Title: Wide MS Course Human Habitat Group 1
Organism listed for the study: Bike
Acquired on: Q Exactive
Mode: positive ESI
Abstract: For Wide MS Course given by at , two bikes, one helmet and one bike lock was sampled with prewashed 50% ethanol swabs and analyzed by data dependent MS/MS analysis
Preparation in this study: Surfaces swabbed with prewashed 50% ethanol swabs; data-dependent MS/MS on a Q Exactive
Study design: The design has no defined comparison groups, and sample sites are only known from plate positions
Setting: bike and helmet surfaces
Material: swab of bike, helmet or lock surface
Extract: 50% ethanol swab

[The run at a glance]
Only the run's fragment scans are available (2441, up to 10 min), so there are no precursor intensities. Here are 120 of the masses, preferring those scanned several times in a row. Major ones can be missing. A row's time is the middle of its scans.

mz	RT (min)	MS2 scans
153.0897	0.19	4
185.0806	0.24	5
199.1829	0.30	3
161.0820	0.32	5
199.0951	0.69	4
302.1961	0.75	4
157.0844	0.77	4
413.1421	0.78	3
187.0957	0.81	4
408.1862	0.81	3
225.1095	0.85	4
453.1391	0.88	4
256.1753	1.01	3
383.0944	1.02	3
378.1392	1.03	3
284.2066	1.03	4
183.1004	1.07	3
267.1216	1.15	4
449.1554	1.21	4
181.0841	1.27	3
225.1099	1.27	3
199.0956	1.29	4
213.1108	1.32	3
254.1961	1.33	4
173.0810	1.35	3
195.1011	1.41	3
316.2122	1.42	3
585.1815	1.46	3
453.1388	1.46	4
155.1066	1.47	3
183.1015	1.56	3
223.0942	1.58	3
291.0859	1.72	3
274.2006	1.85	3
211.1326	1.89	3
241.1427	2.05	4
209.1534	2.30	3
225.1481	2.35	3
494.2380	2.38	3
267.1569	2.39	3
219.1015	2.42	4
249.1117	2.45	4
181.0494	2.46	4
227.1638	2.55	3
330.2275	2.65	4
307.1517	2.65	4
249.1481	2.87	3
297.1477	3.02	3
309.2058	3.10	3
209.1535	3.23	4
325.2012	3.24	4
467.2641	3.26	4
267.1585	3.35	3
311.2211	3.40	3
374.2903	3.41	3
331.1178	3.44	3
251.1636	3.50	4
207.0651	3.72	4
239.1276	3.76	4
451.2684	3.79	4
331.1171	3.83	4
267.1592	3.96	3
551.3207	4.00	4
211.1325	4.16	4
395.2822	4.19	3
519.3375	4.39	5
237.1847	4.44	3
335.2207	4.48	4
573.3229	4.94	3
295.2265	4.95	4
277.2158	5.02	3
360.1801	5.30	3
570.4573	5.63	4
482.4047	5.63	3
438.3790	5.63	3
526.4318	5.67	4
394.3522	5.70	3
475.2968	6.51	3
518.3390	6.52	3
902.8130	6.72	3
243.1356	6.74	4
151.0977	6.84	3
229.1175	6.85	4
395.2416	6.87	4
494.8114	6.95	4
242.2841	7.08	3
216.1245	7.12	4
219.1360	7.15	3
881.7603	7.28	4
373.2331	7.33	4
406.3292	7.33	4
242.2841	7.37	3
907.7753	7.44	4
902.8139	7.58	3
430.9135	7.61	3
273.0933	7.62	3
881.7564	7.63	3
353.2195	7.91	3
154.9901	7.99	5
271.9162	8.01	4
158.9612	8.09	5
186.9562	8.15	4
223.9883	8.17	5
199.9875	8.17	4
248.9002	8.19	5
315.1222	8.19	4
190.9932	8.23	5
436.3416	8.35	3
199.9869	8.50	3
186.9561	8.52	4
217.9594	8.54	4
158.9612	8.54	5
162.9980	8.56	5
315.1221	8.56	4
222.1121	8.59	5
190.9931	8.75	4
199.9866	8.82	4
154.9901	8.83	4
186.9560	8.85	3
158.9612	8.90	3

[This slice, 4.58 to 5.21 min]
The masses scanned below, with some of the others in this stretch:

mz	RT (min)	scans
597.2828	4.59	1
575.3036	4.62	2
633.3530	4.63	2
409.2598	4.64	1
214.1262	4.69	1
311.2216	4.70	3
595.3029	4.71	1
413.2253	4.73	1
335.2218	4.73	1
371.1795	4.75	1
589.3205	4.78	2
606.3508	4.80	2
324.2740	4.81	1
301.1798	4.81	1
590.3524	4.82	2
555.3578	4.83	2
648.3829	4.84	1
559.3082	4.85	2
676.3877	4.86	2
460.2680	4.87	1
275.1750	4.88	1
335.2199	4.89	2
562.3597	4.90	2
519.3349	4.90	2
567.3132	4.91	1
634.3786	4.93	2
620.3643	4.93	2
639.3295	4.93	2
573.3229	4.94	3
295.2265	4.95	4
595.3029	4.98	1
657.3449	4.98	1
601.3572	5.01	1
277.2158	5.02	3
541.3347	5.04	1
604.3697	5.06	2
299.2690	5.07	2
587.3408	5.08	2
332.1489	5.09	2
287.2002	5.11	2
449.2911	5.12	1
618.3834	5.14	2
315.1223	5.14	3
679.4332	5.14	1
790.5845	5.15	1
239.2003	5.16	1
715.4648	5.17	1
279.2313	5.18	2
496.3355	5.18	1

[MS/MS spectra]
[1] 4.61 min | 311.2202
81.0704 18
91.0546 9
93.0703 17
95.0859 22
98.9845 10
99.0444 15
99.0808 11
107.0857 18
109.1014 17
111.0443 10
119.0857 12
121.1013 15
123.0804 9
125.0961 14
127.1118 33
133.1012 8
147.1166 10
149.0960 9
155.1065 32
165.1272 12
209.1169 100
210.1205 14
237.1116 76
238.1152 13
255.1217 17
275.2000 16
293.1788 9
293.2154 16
Composition C18H31O4+; not identified further.
Peak formulas, by exact mass:
275.2000: C18H27O2+ loss of 2 H2O
209.1169: C12H17O3+
165.1272: C11H17O+
155.1065: C9H15O2+
147.1166: C11H15+
127.1118: C8H15O+
119.0857: C9H11+
111.0443: C6H7O2+
109.1014: C8H13+
107.0857: C8H11+
99.0808: C6H11O+
99.0444: C5H7O2+
95.0859: C7H11+
93.0703: C7H9+
91.0546: C7H7+
81.0704: C6H9+

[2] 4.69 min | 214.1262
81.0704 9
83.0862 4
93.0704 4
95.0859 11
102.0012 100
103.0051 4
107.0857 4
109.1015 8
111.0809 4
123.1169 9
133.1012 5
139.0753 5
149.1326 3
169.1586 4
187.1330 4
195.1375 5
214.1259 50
[M+H]+ of C11H19NOS, probably Octhilinone, CCCCCCCCn1sccc1=O.
Possible structures for C11H19NOS [M+H]+ (probability):
Octhilinone, CCCCCCCCn1sccc1=O, p=85%
not listed, p=15%
Peak formulas, by exact mass:
214.1259: C11H20NOS+ precursor
123.1169: C9H15+ loss of C2H5NOS
109.1015: C8H13+
102.0012: C3H4NOS+
95.0859: C7H11+
83.0862: C6H11+
81.0704: C6H9+

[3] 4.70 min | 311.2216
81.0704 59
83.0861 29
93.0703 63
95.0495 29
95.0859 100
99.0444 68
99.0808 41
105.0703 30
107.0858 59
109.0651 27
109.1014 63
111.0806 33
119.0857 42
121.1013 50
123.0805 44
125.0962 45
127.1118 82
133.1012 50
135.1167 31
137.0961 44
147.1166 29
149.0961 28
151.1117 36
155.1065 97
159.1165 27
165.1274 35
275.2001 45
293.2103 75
Composition C18H31O4+; not identified further.
Peak formulas, by exact mass:
293.2103: C18H29O3+ loss of H2O
275.2001: C18H27O2+ loss of 2 H2O
165.1274: C11H17O+
159.1165: C12H15+
155.1065: C9H15O2+
151.1117: C10H15O+
147.1166: C11H15+
137.0961: C9H13O+
135.1167: C10H15+
127.1118: C8H15O+
119.0857: C9H11+
111.0806: C7H11O+
109.1014: C8H13+
109.0651: C7H9O+
107.0858: C8H11+
105.0703: C8H9+
99.0808: C6H11O+
99.0444: C5H7O2+
95.0859: C7H11+
95.0495: C6H7O+
93.0703: C7H9+
83.0861: C6H11+
81.0704: C6H9+

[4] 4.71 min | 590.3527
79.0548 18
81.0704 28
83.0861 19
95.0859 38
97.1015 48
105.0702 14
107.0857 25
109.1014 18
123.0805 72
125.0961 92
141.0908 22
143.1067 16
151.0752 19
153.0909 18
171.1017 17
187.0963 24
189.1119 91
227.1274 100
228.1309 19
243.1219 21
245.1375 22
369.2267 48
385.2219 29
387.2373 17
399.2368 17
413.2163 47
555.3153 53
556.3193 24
Ion formula probably C29H52NO11+.
Peak formulas, by exact mass:
555.3153: C29H47O10+ loss of H2O + NH3
413.2163: C21H33O8+
399.2368: C21H35O7+
387.2373: C20H35O7+
385.2219: C20H33O7+
369.2267: C20H33O6+
245.1375: C12H21O5+
243.1219: C12H19O5+
227.1274: C12H19O4+
189.1119: C9H17O4+
187.0963: C9H15O4+
171.1017: C9H15O3+
153.0909: C9H13O2+
151.0752: C9H11O2+
143.1067: C8H15O2+
141.0908: C8H13O2+
109.1014: C8H13+
107.0857: C8H11+
105.0702: C8H9+
97.1015: C7H13+
95.0859: C7H11+
83.0861: C6H11+
81.0704: C6H9+
79.0548: C6H7+

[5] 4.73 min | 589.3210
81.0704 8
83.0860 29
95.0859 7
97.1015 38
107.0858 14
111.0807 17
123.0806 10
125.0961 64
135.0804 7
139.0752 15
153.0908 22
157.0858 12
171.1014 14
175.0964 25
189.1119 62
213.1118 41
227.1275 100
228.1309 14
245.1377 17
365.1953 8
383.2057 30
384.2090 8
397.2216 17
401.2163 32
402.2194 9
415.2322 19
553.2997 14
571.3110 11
Ion formula probably C29H49O12+.
Peak formulas, by exact mass:
571.3110: C29H47O11+ loss of H2O
553.2997: C29H45O10+ loss of 2 H2O
415.2322: C21H35O8+
401.2163: C20H33O8+
397.2216: C21H33O7+
383.2057: C20H31O7+
365.1953: C20H29O6+
245.1377: C12H21O5+
227.1275: C12H19O4+
213.1118: C11H17O4+
189.1119: C9H17O4+
175.0964: C8H15O4+
171.1014: C9H15O3+
157.0858: C8H13O3+
153.0908: C9H13O2+
139.0752: C8H11O2+
111.0807: C7H11O+
107.0858: C8H11+
97.1015: C7H13+
95.0859: C7H11+
83.0860: C6H11+
81.0704: C6H9+

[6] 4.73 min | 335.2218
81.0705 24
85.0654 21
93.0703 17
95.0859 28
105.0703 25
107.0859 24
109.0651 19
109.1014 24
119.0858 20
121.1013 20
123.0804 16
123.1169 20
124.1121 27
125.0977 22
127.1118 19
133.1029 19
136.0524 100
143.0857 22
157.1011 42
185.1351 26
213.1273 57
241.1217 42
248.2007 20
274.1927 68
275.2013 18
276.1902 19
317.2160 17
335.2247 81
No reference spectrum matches. No formula scored well. Precursor loses C2H4O2 to 275.2013. Low-mass fragments fit 157.1011 C12H13+, 143.0857 C11H11+, 127.1118 C8H15O+, 124.1121 C8H14N+, 123.1169 C9H15+, 119.0858 C9H11+, 109.1014 C8H13+, 109.0651 C7H9O+, 107.0859 C8H11+, 105.0703 C8H9+, 95.0859 C7H11+, 93.0703 C7H9+, 85.0654 C5H9O+, 81.0705 C6H9+.

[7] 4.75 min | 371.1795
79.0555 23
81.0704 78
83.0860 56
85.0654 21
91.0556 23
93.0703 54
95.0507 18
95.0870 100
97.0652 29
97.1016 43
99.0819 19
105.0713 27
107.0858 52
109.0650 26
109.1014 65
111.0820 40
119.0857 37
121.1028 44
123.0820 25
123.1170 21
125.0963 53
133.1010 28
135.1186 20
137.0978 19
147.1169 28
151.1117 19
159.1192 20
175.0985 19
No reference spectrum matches. No formula scored well. Low-mass fragments fit 147.1169 C11H15+, 123.1170 C9H15+, 119.0857 C9H11+, 109.1014 C8H13+, 109.0650 C7H9O+, 107.0858 C8H11+, 97.1016 C7H13+, 97.0652 C6H9O+, 93.0703 C7H9+, 85.0654 C5H9O+, 83.0860 C6H11+, 81.0704 C6H9+.

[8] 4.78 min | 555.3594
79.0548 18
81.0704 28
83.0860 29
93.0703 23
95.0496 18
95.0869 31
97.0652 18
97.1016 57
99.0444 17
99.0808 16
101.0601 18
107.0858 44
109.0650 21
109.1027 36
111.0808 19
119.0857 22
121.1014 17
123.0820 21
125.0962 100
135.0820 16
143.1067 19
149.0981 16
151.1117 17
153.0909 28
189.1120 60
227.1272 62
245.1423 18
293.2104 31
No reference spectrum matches. No formula scored well. Low-mass fragments fit 119.0857 C9H11+, 111.0808 C7H11O+, 109.0650 C7H9O+, 107.0858 C8H11+, 101.0601 C5H9O2+, 99.0808 C6H11O+, 99.0444 C5H7O2+, 97.1016 C7H13+, 97.0652 C6H9O+, 95.0496 C6H7O+, 93.0703 C7H9+, 83.0860 C6H11+, 81.0704 C6H9+, 79.0548 C6H7+.

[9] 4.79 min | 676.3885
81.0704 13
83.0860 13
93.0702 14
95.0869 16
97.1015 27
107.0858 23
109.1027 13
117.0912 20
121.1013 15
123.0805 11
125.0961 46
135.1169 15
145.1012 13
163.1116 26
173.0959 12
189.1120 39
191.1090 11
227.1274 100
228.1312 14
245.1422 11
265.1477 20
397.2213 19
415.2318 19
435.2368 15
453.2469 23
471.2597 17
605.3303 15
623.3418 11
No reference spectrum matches. Ranked ion formulas (unconfirmed): C33H58NO13+ 0.45. Low-mass fragments fit 145.1012 C11H13+, 135.1169 C10H15+, 117.0912 C6H13O2+, 107.0858 C8H11+, 97.1015 C7H13+, 93.0702 C7H9+, 83.0860 C6H11+, 81.0704 C6H9+.

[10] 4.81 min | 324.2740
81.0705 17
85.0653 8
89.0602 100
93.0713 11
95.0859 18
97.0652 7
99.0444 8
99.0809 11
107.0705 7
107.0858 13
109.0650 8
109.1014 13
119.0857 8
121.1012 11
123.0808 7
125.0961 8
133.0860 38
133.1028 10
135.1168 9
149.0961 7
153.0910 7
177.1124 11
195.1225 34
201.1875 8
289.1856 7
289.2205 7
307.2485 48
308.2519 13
Tentatively CCCCCCCCOCCOCCOCCOCCO (C16H34O5, [M+NH4]+). Likely class: Organooxygen compounds.
Possible structures for C16H34O5 [M+NH4]+ (probability):
CCCCCCCCOCCOCCOCCOCCO, p=60%
not listed, p=40%
Peak formulas, by exact mass:
307.2485: C16H35O5+ loss of NH3
195.1225: C8H19O5+
177.1124: C8H17O4+
153.0910: C9H13O2+
135.1168: C10H15+
119.0857: C9H11+
109.1014: C8H13+
109.0650: C7H9O+
107.0858: C8H11+
107.0705: C4H11O3+
99.0809: C6H11O+
99.0444: C5H7O2+
97.0652: C6H9O+
95.0859: C7H11+
89.0602: C4H9O2+
85.0653: C5H9O+
81.0705: C6H9+

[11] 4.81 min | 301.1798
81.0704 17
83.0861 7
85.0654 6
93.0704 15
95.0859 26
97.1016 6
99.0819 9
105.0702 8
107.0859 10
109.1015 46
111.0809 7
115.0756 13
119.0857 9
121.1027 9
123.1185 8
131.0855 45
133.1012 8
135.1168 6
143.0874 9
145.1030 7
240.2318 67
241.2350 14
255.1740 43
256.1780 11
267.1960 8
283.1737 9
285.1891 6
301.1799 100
C19H25O3+; most likely C19H24O3 as [M+H]+. No structure assigned.
Possible structures for C19H24O3 [M+H]+ (probability):
Angustanoic acid G, CC(=O)c1ccc2c(c1)CCC1C(C)(C(=O)O)CCCC21C, p=38%
not listed, p=62%
Peak formulas, by exact mass:
301.1799: C19H25O3+ precursor
255.1740: C18H23O+ loss of CH2O2
135.1168: C10H15+
131.0855: C10H11+
119.0857: C9H11+
115.0756: C6H11O2+
111.0809: C7H11O+
109.1015: C8H13+
107.0859: C8H11+
105.0702: C8H9+
97.1016: C7H13+
95.0859: C7H11+
93.0704: C7H9+
85.0654: C5H9O+
83.0861: C6H11+
81.0704: C6H9+

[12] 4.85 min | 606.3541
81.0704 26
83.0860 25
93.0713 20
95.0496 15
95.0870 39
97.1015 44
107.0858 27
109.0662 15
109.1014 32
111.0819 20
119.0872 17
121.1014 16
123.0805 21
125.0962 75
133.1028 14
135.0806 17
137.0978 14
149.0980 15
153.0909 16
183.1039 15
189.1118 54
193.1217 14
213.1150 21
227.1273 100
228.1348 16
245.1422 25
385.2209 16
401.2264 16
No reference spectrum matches. No formula scored well. Low-mass fragments fit 109.1014 C8H13+, 107.0858 C8H11+, 97.1015 C7H13+, 95.0496 C6H7O+, 83.0860 C6H11+, 81.0704 C6H9+.

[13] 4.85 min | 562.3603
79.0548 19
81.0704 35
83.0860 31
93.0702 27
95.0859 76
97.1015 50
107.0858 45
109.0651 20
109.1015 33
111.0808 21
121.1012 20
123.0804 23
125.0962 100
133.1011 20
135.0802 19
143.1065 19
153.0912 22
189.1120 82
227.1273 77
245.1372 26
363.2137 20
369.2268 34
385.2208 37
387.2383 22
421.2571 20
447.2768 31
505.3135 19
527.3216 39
Ion formula probably C28H52NO10+.
Peak formulas, by exact mass:
527.3216: C28H47O9+ loss of H2O + NH3
447.2768: C26H39O6+
387.2383: C20H35O7+
385.2208: C20H33O7+
369.2268: C20H33O6+
227.1273: C12H19O4+
189.1120: C9H17O4+
153.0912: C9H13O2+
143.1065: C8H15O2+
111.0808: C7H11O+
109.1015: C8H13+
109.0651: C7H9O+
107.0858: C8H11+
97.1015: C7H13+
95.0859: C7H11+
93.0702: C7H9+
83.0860: C6H11+
81.0704: C6H9+
79.0548: C6H7+

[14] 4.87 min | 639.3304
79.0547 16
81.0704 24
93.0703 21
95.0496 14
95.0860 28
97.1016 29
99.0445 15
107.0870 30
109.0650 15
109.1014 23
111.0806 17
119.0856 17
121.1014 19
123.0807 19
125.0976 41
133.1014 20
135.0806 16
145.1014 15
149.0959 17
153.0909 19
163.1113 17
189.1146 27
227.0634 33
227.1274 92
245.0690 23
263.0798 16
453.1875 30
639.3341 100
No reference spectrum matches. No formula scored well. Low-mass fragments fit 145.1014 C11H13+, 119.0856 C9H11+, 111.0806 C7H11O+, 109.1014 C8H13+, 109.0650 C7H9O+, 99.0445 C5H7O2+, 97.1016 C7H13+, 95.0860 C7H11+, 95.0496 C6H7O+, 93.0703 C7H9+, 81.0704 C6H9+, 79.0547 C6H7+.

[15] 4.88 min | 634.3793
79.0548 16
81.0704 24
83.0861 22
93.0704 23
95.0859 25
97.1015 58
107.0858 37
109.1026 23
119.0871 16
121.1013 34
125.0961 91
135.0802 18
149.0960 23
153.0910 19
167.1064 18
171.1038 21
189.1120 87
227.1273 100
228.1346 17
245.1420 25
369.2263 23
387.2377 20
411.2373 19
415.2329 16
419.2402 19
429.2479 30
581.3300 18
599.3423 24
Ion formula probably C31H56NO12+.
Peak formulas, by exact mass:
599.3423: C31H51O11+ loss of H2O + NH3
581.3300: C31H49O10+ loss of 2 H2O + NH3
429.2479: C22H37O8+
415.2329: C21H35O8+
411.2373: C22H35O7+
387.2377: C20H35O7+
369.2263: C20H33O6+
245.1420: C15H19NO2+•
227.1273: C12H19O4+
189.1120: C9H17O4+
171.1038: C12H13N+•
167.1064: C10H15O2+
153.0910: C9H13O2+
107.0858: C8H11+
97.1015: C7H13+
95.0859: C7H11+
93.0704: C7H9+
83.0861: C6H11+
81.0704: C6H9+
79.0548: C6H7+

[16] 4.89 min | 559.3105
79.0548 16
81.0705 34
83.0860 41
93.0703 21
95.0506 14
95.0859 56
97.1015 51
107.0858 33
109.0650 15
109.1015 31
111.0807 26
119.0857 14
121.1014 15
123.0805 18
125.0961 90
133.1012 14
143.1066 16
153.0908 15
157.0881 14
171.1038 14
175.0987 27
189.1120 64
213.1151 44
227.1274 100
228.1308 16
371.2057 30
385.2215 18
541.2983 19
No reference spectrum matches. No formula scored well. Low-mass fragments fit 119.0857 C9H11+, 111.0807 C7H11O+, 109.1015 C8H13+, 109.0650 C7H9O+, 107.0858 C8H11+, 97.1015 C7H13+, 95.0859 C7H11+, 93.0703 C7H9+, 83.0860 C6H11+, 81.0705 C6H9+, 79.0548 C6H7+.

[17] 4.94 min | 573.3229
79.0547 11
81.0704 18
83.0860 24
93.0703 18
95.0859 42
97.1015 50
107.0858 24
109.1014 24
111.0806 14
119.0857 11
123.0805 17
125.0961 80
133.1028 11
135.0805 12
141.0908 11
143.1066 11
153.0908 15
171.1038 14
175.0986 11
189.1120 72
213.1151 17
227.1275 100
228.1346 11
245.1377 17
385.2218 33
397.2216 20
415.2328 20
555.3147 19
Ion formula probably C29H49O11+. This ion alone may not settle the call.
Peak formulas, by exact mass:
555.3147: C29H47O10+ loss of H2O
415.2328: C21H35O8+
397.2216: C21H33O7+
385.2218: C20H33O7+
245.1377: C12H21O5+
227.1275: C12H19O4+
189.1120: C9H17O4+
153.0908: C9H13O2+
143.1066: C8H15O2+
141.0908: C8H13O2+
119.0857: C9H11+
111.0806: C7H11O+
109.1014: C8H13+
107.0858: C8H11+
97.1015: C7H13+
95.0859: C7H11+
93.0703: C7H9+
83.0860: C6H11+
81.0704: C6H9+
79.0547: C6H7+

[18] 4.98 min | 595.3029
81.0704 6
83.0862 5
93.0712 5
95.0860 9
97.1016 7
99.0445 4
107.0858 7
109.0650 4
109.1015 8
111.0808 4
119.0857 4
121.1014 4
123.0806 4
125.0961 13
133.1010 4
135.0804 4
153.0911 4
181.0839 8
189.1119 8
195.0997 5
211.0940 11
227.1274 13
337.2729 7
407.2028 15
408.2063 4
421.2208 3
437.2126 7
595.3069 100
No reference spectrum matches. No formula scored well. Low-mass fragments fit 119.0857 C9H11+, 111.0808 C7H11O+, 109.1015 C8H13+, 109.0650 C7H9O+, 107.0858 C8H11+, 99.0445 C5H7O2+, 97.1016 C7H13+, 95.0860 C7H11+, 83.0862 C6H11+, 81.0704 C6H9+.

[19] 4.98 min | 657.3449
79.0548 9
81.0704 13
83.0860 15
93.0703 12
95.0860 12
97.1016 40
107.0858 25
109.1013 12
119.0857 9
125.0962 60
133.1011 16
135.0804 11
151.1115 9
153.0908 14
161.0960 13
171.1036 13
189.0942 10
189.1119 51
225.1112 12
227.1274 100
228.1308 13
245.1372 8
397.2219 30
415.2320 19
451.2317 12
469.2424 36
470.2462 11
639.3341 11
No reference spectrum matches. No formula scored well. Precursor loses H2O to 639.3341. Low-mass fragments fit 119.0857 C9H11+, 109.1013 C8H13+, 107.0858 C8H11+, 97.1016 C7H13+, 95.0860 C7H11+, 93.0703 C7H9+, 83.0860 C6H11+, 81.0704 C6H9+, 79.0548 C6H7+.

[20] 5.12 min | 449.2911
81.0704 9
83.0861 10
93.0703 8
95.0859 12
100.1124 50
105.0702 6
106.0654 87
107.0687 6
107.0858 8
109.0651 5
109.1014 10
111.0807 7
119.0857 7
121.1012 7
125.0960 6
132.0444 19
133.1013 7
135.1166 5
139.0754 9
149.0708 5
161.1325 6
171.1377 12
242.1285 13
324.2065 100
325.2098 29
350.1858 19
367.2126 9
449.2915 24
[M+H]+ of C27H36N4O2, probably O=C(Nc1ccc(Cc2ccc(NC(=O)NC3CCCCC3)cc2)cc1)NC1CCCCC1. Likely class: Benzene and substituted derivatives.
Possible structures for C27H36N4O2 [M+H]+ (probability):
O=C(Nc1ccc(Cc2ccc(NC(=O)NC3CCCCC3)cc2)cc1)NC1CCCCC1, p=71%
not listed, p=29%
Peak formulas, by exact mass:
449.2915: C27H37N4O2+ precursor
367.2126: C21H27N4O2+ from *NC(=O)Nc1ccc(Cc2ccc(NC(=O)NC3CCCCC3)cc2)cc1
350.1858: C21H24N3O2+ from *C(=O)Nc1ccc(Cc2ccc(NC(=O)NC3CCCCC3)cc2)cc1
324.2065: C20H26N3O+ from *Nc1ccc(Cc2ccc(NC(=O)NC3CCCCC3)cc2)cc1
242.1285: C14H16N3O+
171.1377: C10H19O2+
161.1325: C12H17+
149.0708: C8H9N2O+
139.0754: C8H11O2+
135.1166: C10H15+
132.0444: C8H6NO+
119.0857: C9H11+
111.0807: C7H11O+
109.1014: C8H13+
109.0651: C7H9O+
107.0858: C8H11+
106.0654: C7H8N+
105.0702: C8H9+
100.1124: C6H14N+ from *NC1CCCCC1
95.0859: C7H11+
93.0703: C7H9+
83.0861: C6H11+ from *C1CCCCC1
81.0704: C6H9+

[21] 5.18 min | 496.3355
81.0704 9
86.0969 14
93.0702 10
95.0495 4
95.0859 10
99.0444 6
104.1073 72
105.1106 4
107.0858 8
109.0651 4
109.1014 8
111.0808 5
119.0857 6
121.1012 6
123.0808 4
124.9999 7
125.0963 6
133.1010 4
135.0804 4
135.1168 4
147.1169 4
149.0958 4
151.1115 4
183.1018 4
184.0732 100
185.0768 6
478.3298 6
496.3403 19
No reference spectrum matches. No formula scored well. Low-mass fragments fit 119.0857 C9H11+, 109.1014 C8H13+, 107.0858 C8H11+, 104.1073 C5H14NO+, 99.0444 C5H7O2+, 95.0859 C7H11+, 93.0702 C7H9+, 86.0969 C5H12N+, 81.0704 C6H9+. Possible markers: 104.1073 (choline).

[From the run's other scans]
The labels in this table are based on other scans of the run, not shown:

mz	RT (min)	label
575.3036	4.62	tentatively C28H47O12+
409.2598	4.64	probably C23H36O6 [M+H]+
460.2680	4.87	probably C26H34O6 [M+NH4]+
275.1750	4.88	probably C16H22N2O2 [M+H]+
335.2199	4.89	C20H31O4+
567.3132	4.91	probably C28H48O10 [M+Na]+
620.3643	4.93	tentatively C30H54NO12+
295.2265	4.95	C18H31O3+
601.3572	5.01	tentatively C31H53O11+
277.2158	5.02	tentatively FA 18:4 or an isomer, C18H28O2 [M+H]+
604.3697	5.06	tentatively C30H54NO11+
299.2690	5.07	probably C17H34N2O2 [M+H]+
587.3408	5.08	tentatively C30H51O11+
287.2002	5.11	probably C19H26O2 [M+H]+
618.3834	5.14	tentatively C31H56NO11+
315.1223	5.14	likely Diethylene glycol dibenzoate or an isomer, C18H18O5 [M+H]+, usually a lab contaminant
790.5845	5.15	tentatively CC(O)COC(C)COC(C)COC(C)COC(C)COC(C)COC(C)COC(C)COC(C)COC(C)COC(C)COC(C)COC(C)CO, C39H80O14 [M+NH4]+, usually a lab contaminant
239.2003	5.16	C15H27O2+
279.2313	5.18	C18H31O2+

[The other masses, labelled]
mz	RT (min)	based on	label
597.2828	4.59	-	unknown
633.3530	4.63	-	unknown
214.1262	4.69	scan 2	likely Octhilinone, C11H19NOS [M+H]+, usually a lab contaminant
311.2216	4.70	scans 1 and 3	C18H31O4+
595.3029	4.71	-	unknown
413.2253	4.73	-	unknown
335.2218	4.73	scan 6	unknown
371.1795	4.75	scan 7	unknown
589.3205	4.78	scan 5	tentatively C29H49O12+
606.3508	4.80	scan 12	unknown
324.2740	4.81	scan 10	tentatively CCCCCCCCOCCOCCOCCOCCO, C16H34O5 [M+NH4]+, usually a lab contaminant
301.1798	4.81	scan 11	probably C19H24O3 [M+H]+
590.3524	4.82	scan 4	tentatively C29H52NO11+
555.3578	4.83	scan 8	unknown
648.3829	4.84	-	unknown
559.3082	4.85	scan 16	unknown
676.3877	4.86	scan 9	unknown
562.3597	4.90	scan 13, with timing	probably [M+NH4]+ of the molecule that gives 567.3132 (C28H48O10)
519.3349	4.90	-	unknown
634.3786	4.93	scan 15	tentatively C31H56NO12+
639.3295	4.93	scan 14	unknown
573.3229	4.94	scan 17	tentatively C29H49O11+
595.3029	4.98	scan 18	unknown
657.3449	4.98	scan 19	unknown
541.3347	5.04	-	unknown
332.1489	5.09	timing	probably [M+NH4]+ of the molecule that gives 315.1223 (likely Diethylene glycol dibenzoate or an isomer), usually a lab contaminant
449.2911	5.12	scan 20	likely O=C(Nc1ccc(Cc2ccc(NC(=O)NC3CCCCC3)cc2)cc1)NC1CCCCC1, C27H36N4O2 [M+H]+, usually a lab contaminant
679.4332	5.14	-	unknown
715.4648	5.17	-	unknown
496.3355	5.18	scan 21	unknown

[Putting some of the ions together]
- At 4.91 min, 2 masses probably come from one molecule, C28H48O10: 567.3132 [M+Na]+ and 562.3597 [M+NH4]+.
- At 5.14 min, 2 masses probably come from one molecule, likely Diethylene glycol dibenzoate or an isomer (C18H18O5), usually a lab contaminant: 315.1223 [M+H]+ and 332.1489 [M+NH4]+.